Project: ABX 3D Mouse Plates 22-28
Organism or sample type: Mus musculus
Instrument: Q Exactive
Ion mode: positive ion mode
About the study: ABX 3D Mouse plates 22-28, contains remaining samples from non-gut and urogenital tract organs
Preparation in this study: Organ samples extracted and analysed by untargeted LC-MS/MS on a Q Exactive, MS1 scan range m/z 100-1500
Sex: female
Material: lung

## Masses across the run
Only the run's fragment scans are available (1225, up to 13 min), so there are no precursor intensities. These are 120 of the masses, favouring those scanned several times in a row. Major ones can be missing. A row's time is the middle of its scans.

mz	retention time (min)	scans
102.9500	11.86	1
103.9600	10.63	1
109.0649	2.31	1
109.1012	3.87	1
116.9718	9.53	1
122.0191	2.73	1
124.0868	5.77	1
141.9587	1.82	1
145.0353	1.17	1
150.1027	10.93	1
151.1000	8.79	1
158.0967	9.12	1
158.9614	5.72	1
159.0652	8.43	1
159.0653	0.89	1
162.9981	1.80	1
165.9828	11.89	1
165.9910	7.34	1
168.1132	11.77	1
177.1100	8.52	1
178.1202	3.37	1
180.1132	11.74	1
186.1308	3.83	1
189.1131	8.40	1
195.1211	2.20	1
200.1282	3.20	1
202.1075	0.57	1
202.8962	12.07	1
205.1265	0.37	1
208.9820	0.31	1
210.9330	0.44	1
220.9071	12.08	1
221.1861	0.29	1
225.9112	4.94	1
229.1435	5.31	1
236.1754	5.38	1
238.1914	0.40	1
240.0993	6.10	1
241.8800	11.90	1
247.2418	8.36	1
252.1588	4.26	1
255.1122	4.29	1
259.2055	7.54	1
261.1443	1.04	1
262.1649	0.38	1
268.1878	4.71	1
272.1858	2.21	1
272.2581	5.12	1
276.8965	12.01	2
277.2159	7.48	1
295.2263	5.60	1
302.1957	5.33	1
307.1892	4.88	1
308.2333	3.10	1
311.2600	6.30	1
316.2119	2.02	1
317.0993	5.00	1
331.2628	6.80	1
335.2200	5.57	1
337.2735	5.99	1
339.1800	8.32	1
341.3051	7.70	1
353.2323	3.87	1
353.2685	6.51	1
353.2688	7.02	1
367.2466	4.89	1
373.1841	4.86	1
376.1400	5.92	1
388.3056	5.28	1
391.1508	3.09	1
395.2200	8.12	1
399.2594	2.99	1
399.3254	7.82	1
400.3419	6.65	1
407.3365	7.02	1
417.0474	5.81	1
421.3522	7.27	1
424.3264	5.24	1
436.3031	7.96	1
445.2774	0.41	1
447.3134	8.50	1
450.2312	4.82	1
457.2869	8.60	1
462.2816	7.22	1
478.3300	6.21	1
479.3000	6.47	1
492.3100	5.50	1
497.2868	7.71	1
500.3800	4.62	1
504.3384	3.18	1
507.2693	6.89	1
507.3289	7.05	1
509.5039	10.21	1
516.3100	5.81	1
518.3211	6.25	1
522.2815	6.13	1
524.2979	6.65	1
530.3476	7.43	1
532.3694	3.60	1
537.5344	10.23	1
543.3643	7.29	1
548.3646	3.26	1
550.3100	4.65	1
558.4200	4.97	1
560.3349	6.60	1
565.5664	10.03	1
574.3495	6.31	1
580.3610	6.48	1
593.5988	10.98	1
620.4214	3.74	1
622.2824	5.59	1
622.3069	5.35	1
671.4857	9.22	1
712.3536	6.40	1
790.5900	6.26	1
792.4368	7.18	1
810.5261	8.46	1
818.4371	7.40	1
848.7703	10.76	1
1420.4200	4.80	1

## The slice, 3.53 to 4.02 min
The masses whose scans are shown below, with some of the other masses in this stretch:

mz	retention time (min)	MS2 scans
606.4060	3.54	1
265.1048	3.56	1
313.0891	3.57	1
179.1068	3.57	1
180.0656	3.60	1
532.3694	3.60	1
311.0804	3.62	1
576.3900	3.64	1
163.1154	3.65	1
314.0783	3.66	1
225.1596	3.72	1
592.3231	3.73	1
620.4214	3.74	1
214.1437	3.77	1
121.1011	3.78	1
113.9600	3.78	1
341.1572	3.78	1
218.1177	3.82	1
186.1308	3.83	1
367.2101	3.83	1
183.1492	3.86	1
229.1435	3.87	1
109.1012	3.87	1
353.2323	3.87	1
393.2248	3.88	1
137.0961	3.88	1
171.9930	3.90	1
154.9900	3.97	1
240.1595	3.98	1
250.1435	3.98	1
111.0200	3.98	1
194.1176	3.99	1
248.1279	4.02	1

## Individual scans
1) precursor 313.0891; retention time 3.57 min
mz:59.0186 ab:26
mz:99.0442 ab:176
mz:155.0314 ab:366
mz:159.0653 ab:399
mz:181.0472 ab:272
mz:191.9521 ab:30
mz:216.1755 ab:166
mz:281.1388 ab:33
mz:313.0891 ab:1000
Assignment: Likely formula C12H18O8 ([M+Na]+, ion C12H18NaO8+).
Structure candidates for C12H18O8 [M+Na]+, most likely first:
0.17 COC(=O)CCC(=O)OCCOC(=O)CCC(=O)OC
0.11 2-(2-acetyloxypropanoyloxy)ethyl 2-acetyloxypropanoate, CC(=O)OC(C)C(=O)OCCOC(=O)C(C)OC(C)=O
0.10 2,3-diacetyloxypropyl 2-acetyloxypropanoate, CC(=O)OCC(COC(=O)C(C)OC(C)=O)OC(C)=O
0.09 2-(3-acetyloxypropanoyloxy)ethyl 3-acetyloxypropanoate, CC(=O)OCCC(=O)OCCOC(=O)CCOC(C)=O
0.53 not listed
Assigned peaks:
m/z 99.0442 C5H7O2+
m/z 155.0314 C5H8NaO4+ (loss of C7H10O4)
m/z 159.0653 C7H11O4+ (loss of C5H7NaO4)
m/z 181.0472 C7H10NaO4+ (loss of C5H8O4)
m/z 313.0891 C12H18NaO8+ (precursor)

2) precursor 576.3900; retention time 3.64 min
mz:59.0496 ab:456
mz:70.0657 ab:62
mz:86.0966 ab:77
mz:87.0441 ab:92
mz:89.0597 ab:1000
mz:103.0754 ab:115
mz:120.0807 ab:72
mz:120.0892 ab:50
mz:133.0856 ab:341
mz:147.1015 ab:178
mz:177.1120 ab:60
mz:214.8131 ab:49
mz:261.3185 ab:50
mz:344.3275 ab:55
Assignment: Tentative formulas, best first: C33H54NO7+, score 0.74. Under C33H54NO7+: fragment formulas: 147.1015 C7H15O3+, 120.0807 C8H10N+, 103.0754 C5H11O2+, 87.0441 C4H7O2+, 86.0966 C5H12N+, 70.0657 C4H8N+, 59.0496 C3H7O+. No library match.

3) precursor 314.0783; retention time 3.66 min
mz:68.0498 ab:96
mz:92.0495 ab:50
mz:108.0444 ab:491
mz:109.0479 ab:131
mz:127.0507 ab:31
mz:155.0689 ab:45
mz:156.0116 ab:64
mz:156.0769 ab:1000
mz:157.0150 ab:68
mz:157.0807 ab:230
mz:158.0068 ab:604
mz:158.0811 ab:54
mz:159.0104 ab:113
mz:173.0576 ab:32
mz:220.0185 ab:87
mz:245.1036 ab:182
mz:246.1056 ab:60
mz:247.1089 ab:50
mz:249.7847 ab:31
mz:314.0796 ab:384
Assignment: Fragments with one fitting formula: 156.0769 C6H10N3O2+, 108.0444 C6H6NO+, 92.0495 C6H6N+, 68.0498 C4H6N+. No confident formula. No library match.

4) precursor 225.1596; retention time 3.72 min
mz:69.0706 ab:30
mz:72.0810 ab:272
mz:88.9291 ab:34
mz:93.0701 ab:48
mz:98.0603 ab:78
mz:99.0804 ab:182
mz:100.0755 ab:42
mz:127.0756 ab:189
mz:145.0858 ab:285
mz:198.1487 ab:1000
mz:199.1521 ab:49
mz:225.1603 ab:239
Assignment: Losses from the precursor: HCN to 198.1487. Tentative formulas, best first: C12H21N2O2+, score 0.87. Under C12H21N2O2+: peaks explained: 198.1487 C11H20NO2+, 127.0756 C7H11O2+, 100.0755 C5H10NO+, 99.0804 C6H11O+, 98.0603 C5H8NO+, 93.0701 C7H9+, 72.0810 C4H10N+. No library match.

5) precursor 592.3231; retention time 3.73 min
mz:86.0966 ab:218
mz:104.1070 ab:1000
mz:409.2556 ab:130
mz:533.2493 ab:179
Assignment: Ion formula probably C26H52NNaO10P+.
Assigned peaks:
m/z 86.0966 C5H12N+
m/z 104.1070 C5H14NO+
m/z 409.2556 C21H38NaO6+ (loss of C5H14NO4P)
m/z 533.2493 C23H43NaO10P+ (loss of C3H9N)

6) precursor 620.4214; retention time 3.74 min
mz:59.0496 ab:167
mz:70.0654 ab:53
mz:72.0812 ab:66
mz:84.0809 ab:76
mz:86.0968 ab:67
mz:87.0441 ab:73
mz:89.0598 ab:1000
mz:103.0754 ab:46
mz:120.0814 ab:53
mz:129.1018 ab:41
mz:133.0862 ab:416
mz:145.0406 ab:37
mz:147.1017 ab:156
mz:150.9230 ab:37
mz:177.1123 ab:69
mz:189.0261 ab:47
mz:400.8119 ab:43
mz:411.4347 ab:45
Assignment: Likely formula C28H58O13 ([M+NH4]+, ion C28H62NO13+).
Structure candidates for C28H58O13 [M+NH4]+, most likely first:
0.10 COCCOCCOCCOCCOCCOCCOCCOCCOCCOCCOCCOCCOC(C)C
0.90 not listed
Assigned peaks:
m/z 59.0496 C3H7O+
m/z 87.0441 C4H7O2+
m/z 89.0598 C4H9O2+
m/z 103.0754 C5H11O2+
m/z 133.0862 C6H13O3+
m/z 147.1017 C7H15O3+
m/z 177.1123 C8H17O4+

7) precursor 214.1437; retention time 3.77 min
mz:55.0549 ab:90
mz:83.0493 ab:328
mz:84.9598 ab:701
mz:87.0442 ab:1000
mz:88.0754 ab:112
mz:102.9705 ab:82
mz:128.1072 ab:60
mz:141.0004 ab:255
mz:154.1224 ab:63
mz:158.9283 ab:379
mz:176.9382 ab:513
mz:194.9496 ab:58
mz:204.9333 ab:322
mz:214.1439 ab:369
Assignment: Likely formula C11H19NO3 ([M+H]+, ion C11H20NO3+). Much of the strong signal is not assigned to this ion.

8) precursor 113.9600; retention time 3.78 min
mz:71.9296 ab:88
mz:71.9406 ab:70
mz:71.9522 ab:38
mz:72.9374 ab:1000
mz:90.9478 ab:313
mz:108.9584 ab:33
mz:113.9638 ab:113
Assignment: Reads as inorganic or metal-containing ion.

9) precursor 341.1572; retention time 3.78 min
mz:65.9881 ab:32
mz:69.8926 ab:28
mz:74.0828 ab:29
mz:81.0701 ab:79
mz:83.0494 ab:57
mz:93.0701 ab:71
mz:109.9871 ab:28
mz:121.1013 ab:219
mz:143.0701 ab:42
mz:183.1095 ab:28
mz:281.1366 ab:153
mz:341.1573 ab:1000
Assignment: Likely formula C15H26O7 ([M+Na]+, ion C15H26NaO7+).
Assigned peaks:
m/z 81.0701 C6H9+
m/z 83.0494 C5H7O+
m/z 93.0701 C7H9+
m/z 121.1013 C9H13+
m/z 143.0701 C7H11O3+ (loss of C8H15NaO4)
m/z 281.1366 C13H22NaO5+ (loss of C2H4O2)
m/z 341.1573 C15H26NaO7+ (precursor)

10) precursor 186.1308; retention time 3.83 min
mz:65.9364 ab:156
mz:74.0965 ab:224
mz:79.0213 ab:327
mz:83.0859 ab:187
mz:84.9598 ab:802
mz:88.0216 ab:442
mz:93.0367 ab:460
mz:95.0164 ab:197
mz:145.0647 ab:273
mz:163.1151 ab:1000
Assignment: Fragments with one fitting formula: 83.0859 C6H11+, 74.0965 C4H12N+. No confident formula. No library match.

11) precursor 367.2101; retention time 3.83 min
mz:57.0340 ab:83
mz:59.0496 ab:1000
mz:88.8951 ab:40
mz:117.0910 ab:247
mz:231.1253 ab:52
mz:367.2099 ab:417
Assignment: Ion formula probably C18H32NaO6+. A better scan would help confirm this.
Assigned peaks:
m/z 57.0340 C3H5O+
m/z 59.0496 C3H7O+
m/z 117.0910 C6H13O2+
m/z 367.2099 C18H32NaO6+ (precursor)

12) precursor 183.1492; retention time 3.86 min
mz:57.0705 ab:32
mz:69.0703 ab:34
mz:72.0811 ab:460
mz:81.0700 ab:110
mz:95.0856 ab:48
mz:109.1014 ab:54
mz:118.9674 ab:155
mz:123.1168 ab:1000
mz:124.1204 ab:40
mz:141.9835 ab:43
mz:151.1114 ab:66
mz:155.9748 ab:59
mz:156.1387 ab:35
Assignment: Likely formula C10H18N2O ([M+H]+, ion C10H19N2O+).
Structure candidates for C10H18N2O [M+H]+, most likely first:
0.13 1,2,3,4,5,6,7,7a-octahydroindene-3a-carbohydrazide, NNC(=O)C12CCCCC1CCC2
0.04 bicyclo[3.3.1]nonane-1-carbohydrazide, NNC(=O)C12CCCC(CCC1)C2
0.83 not listed
Assigned peaks:
m/z 72.0811 C4H10N+ (loss of C6H9NO)
m/z 81.0700 C6H9+ (loss of C4H10N2O)
m/z 95.0856 C7H11+ (loss of C3H8N2O)
m/z 109.1014 C8H13+ (loss of C2H6N2O)
m/z 123.1168 C9H15+ (loss of CH4N2O)

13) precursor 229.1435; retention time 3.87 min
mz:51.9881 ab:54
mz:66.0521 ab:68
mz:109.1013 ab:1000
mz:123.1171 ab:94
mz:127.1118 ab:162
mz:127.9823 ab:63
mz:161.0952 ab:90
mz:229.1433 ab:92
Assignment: Ion formula probably C12H21O4+.
Structure candidates for C12H20O4 [M+H]+, most likely first:
0.16 COC(=O)C1CCC(C)(C(=O)OC)C1(C)C
0.84 not listed
Assigned peaks:
m/z 109.1013 C8H13+ (loss of C4H8O4)
m/z 123.1171 C9H15+ (loss of C3H6O4)
m/z 127.1118 C8H15O+ (loss of C4H6O3)
m/z 161.0952 C11H13O+
m/z 229.1433 C12H21O4+ (precursor)

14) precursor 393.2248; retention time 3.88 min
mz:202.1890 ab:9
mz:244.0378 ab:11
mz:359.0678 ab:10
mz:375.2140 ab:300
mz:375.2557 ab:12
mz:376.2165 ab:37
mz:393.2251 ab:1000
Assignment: [M+Na]+ of C20H34O6; a weak lead is 6-keto-PGF1a, CCCCCC(O)C=CC1C(O)CC(O)C1CC(=O)CCCCC(=O)O or something close to it.
Structure candidates for C20H34O6 [M+Na]+, most likely first:
0.48 6-keto-PGF1a, CCCCCC(O)C=CC1C(O)CC(O)C1CC(=O)CCCCC(=O)O
0.10 CCCCCC(O)C=CC1OC(C(O)CC=CCCCC(=O)O)CC1O
0.07 CC1(O)CC23CC1CCC2C(C)(O)C1CC(O)C(C)(C)C1(O)C(O)C3O
0.05 CCCCCC(O)C=CC(O)C1CC(O)C(CC=CCCCC(=O)O)O1
0.30 not listed
Assigned peaks:
m/z 375.2140 C20H32NaO5+ (loss of H2O)
m/z 393.2251 C20H34NaO6+ (precursor)

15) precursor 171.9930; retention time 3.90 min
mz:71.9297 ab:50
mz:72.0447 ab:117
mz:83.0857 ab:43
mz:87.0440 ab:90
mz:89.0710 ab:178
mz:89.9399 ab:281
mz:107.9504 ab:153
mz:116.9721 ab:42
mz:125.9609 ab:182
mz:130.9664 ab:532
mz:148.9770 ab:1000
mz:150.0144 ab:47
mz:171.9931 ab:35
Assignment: Reads as inorganic or metal-containing ion.

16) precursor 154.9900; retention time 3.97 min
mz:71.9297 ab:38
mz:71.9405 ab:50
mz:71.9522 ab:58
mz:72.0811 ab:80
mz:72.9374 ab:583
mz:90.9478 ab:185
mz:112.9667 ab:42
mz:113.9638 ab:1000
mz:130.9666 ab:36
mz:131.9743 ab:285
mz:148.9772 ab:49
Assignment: Reads as inorganic or metal-containing ion.

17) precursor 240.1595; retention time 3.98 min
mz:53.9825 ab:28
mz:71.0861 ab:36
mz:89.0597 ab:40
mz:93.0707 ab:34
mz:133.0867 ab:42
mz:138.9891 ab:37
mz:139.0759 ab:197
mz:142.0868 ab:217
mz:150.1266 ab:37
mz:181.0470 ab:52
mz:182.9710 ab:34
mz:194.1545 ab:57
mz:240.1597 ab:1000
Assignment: Ion formula probably C13H22NO3+.
Assigned peaks:
m/z 71.0861 C5H11+ (loss of C8H11NO3)
m/z 93.0707 C7H9+ (loss of C6H13NO3)
m/z 139.0759 C8H11O2+ (loss of C5H11NO)
m/z 142.0868 C7H12NO2+ (loss of C6H10O)
m/z 194.1545 C12H20NO+ (loss of CH2O2)
m/z 240.1597 C13H22NO3+ (precursor)

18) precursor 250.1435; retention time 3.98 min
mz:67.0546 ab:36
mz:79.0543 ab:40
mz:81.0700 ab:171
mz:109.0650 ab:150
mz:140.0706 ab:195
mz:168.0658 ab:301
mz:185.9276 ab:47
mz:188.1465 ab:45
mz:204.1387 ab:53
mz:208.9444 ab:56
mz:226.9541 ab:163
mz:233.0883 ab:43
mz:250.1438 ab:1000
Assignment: Composition C14H20NO3+; not identified further. A better scan would help confirm this.
Assigned peaks:
m/z 67.0546 C5H7+ (loss of C9H13NO3)
m/z 79.0543 C6H7+ (loss of C8H13NO3)
m/z 81.0700 C6H9+ (loss of C8H11NO3)
m/z 109.0650 C7H9O+ (loss of C7H11NO2)
m/z 140.0706 C7H10NO2+ (loss of C7H10O)
m/z 168.0658 C8H10NO3+ (loss of C6H10)
m/z 204.1387 C13H18NO+ (loss of CH2O2)
m/z 250.1438 C14H20NO3+ (precursor)

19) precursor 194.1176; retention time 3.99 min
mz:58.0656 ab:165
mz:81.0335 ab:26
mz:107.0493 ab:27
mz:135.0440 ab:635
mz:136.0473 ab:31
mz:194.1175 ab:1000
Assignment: Tentatively (4-carboxyphenyl)methyl-trimethylazanium, C[N+](C)(C)Cc1ccc(C(=O)O)cc1 (C11H16NO2, [M]+).
Structure candidates for C11H16NO2 [M]+, most likely first:
0.57 (4-carboxyphenyl)methyl-trimethylazanium, C[N+](C)(C)Cc1ccc(C(=O)O)cc1
0.06 (3-carboxyphenyl)methyl-trimethylazanium, C[N+](C)(C)Cc1cccc(C(=O)O)c1
0.37 not listed
Assigned peaks:
m/z 58.0656 C3H8N+ (loss of C8H8O2)
m/z 81.0335 C5H5O+ (loss of C6H11NO)
m/z 107.0493 C7H7O+ (loss of C4H9NO)
m/z 135.0440 C8H7O2+ (loss of C3H9N)
m/z 194.1175 C11H16NO2+ (precursor)

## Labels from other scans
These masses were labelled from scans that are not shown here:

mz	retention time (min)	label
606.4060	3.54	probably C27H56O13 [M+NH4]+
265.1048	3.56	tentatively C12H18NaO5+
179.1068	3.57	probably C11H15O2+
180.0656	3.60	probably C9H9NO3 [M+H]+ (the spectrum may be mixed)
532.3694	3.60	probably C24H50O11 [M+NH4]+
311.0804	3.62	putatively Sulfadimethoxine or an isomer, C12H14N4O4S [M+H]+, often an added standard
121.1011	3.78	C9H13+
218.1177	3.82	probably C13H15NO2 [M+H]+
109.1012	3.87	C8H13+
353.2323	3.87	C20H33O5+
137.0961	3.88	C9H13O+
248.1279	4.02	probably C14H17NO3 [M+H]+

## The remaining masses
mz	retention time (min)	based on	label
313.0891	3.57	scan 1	probably C12H18O8 [M+Na]+
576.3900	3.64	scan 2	unknown
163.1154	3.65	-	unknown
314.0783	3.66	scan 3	unknown
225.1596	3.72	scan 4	unknown
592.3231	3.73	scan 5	tentatively C26H52NNaO10P+
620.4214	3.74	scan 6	probably C28H58O13 [M+NH4]+
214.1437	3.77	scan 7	probably C11H19NO3 [M+H]+ (the spectrum may be mixed)
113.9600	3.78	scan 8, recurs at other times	probably an inorganic or metal-containing ion (perhaps background, or a peak's tail)
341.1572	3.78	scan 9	probably C15H26O7 [M+Na]+
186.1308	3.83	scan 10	unknown
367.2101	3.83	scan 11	tentatively C18H32NaO6+
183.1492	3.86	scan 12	probably C10H18N2O [M+H]+
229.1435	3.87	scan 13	tentatively C12H21O4+
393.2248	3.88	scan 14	tentatively 6-keto-PGF1a or an isomer, C20H34O6 [M+Na]+
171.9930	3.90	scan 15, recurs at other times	probably an inorganic or metal-containing ion (perhaps background, or a peak's tail)
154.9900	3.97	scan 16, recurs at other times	probably an inorganic or metal-containing ion (perhaps background, or a peak's tail)
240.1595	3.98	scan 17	tentatively C13H22NO3+
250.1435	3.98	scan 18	probably C14H20NO3+
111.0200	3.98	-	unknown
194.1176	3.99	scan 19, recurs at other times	tentatively (4-carboxyphenyl)methyl-trimethylazanium, C11H16NO2 [M]+, usually a lab contaminant (perhaps background, or a peak's tail)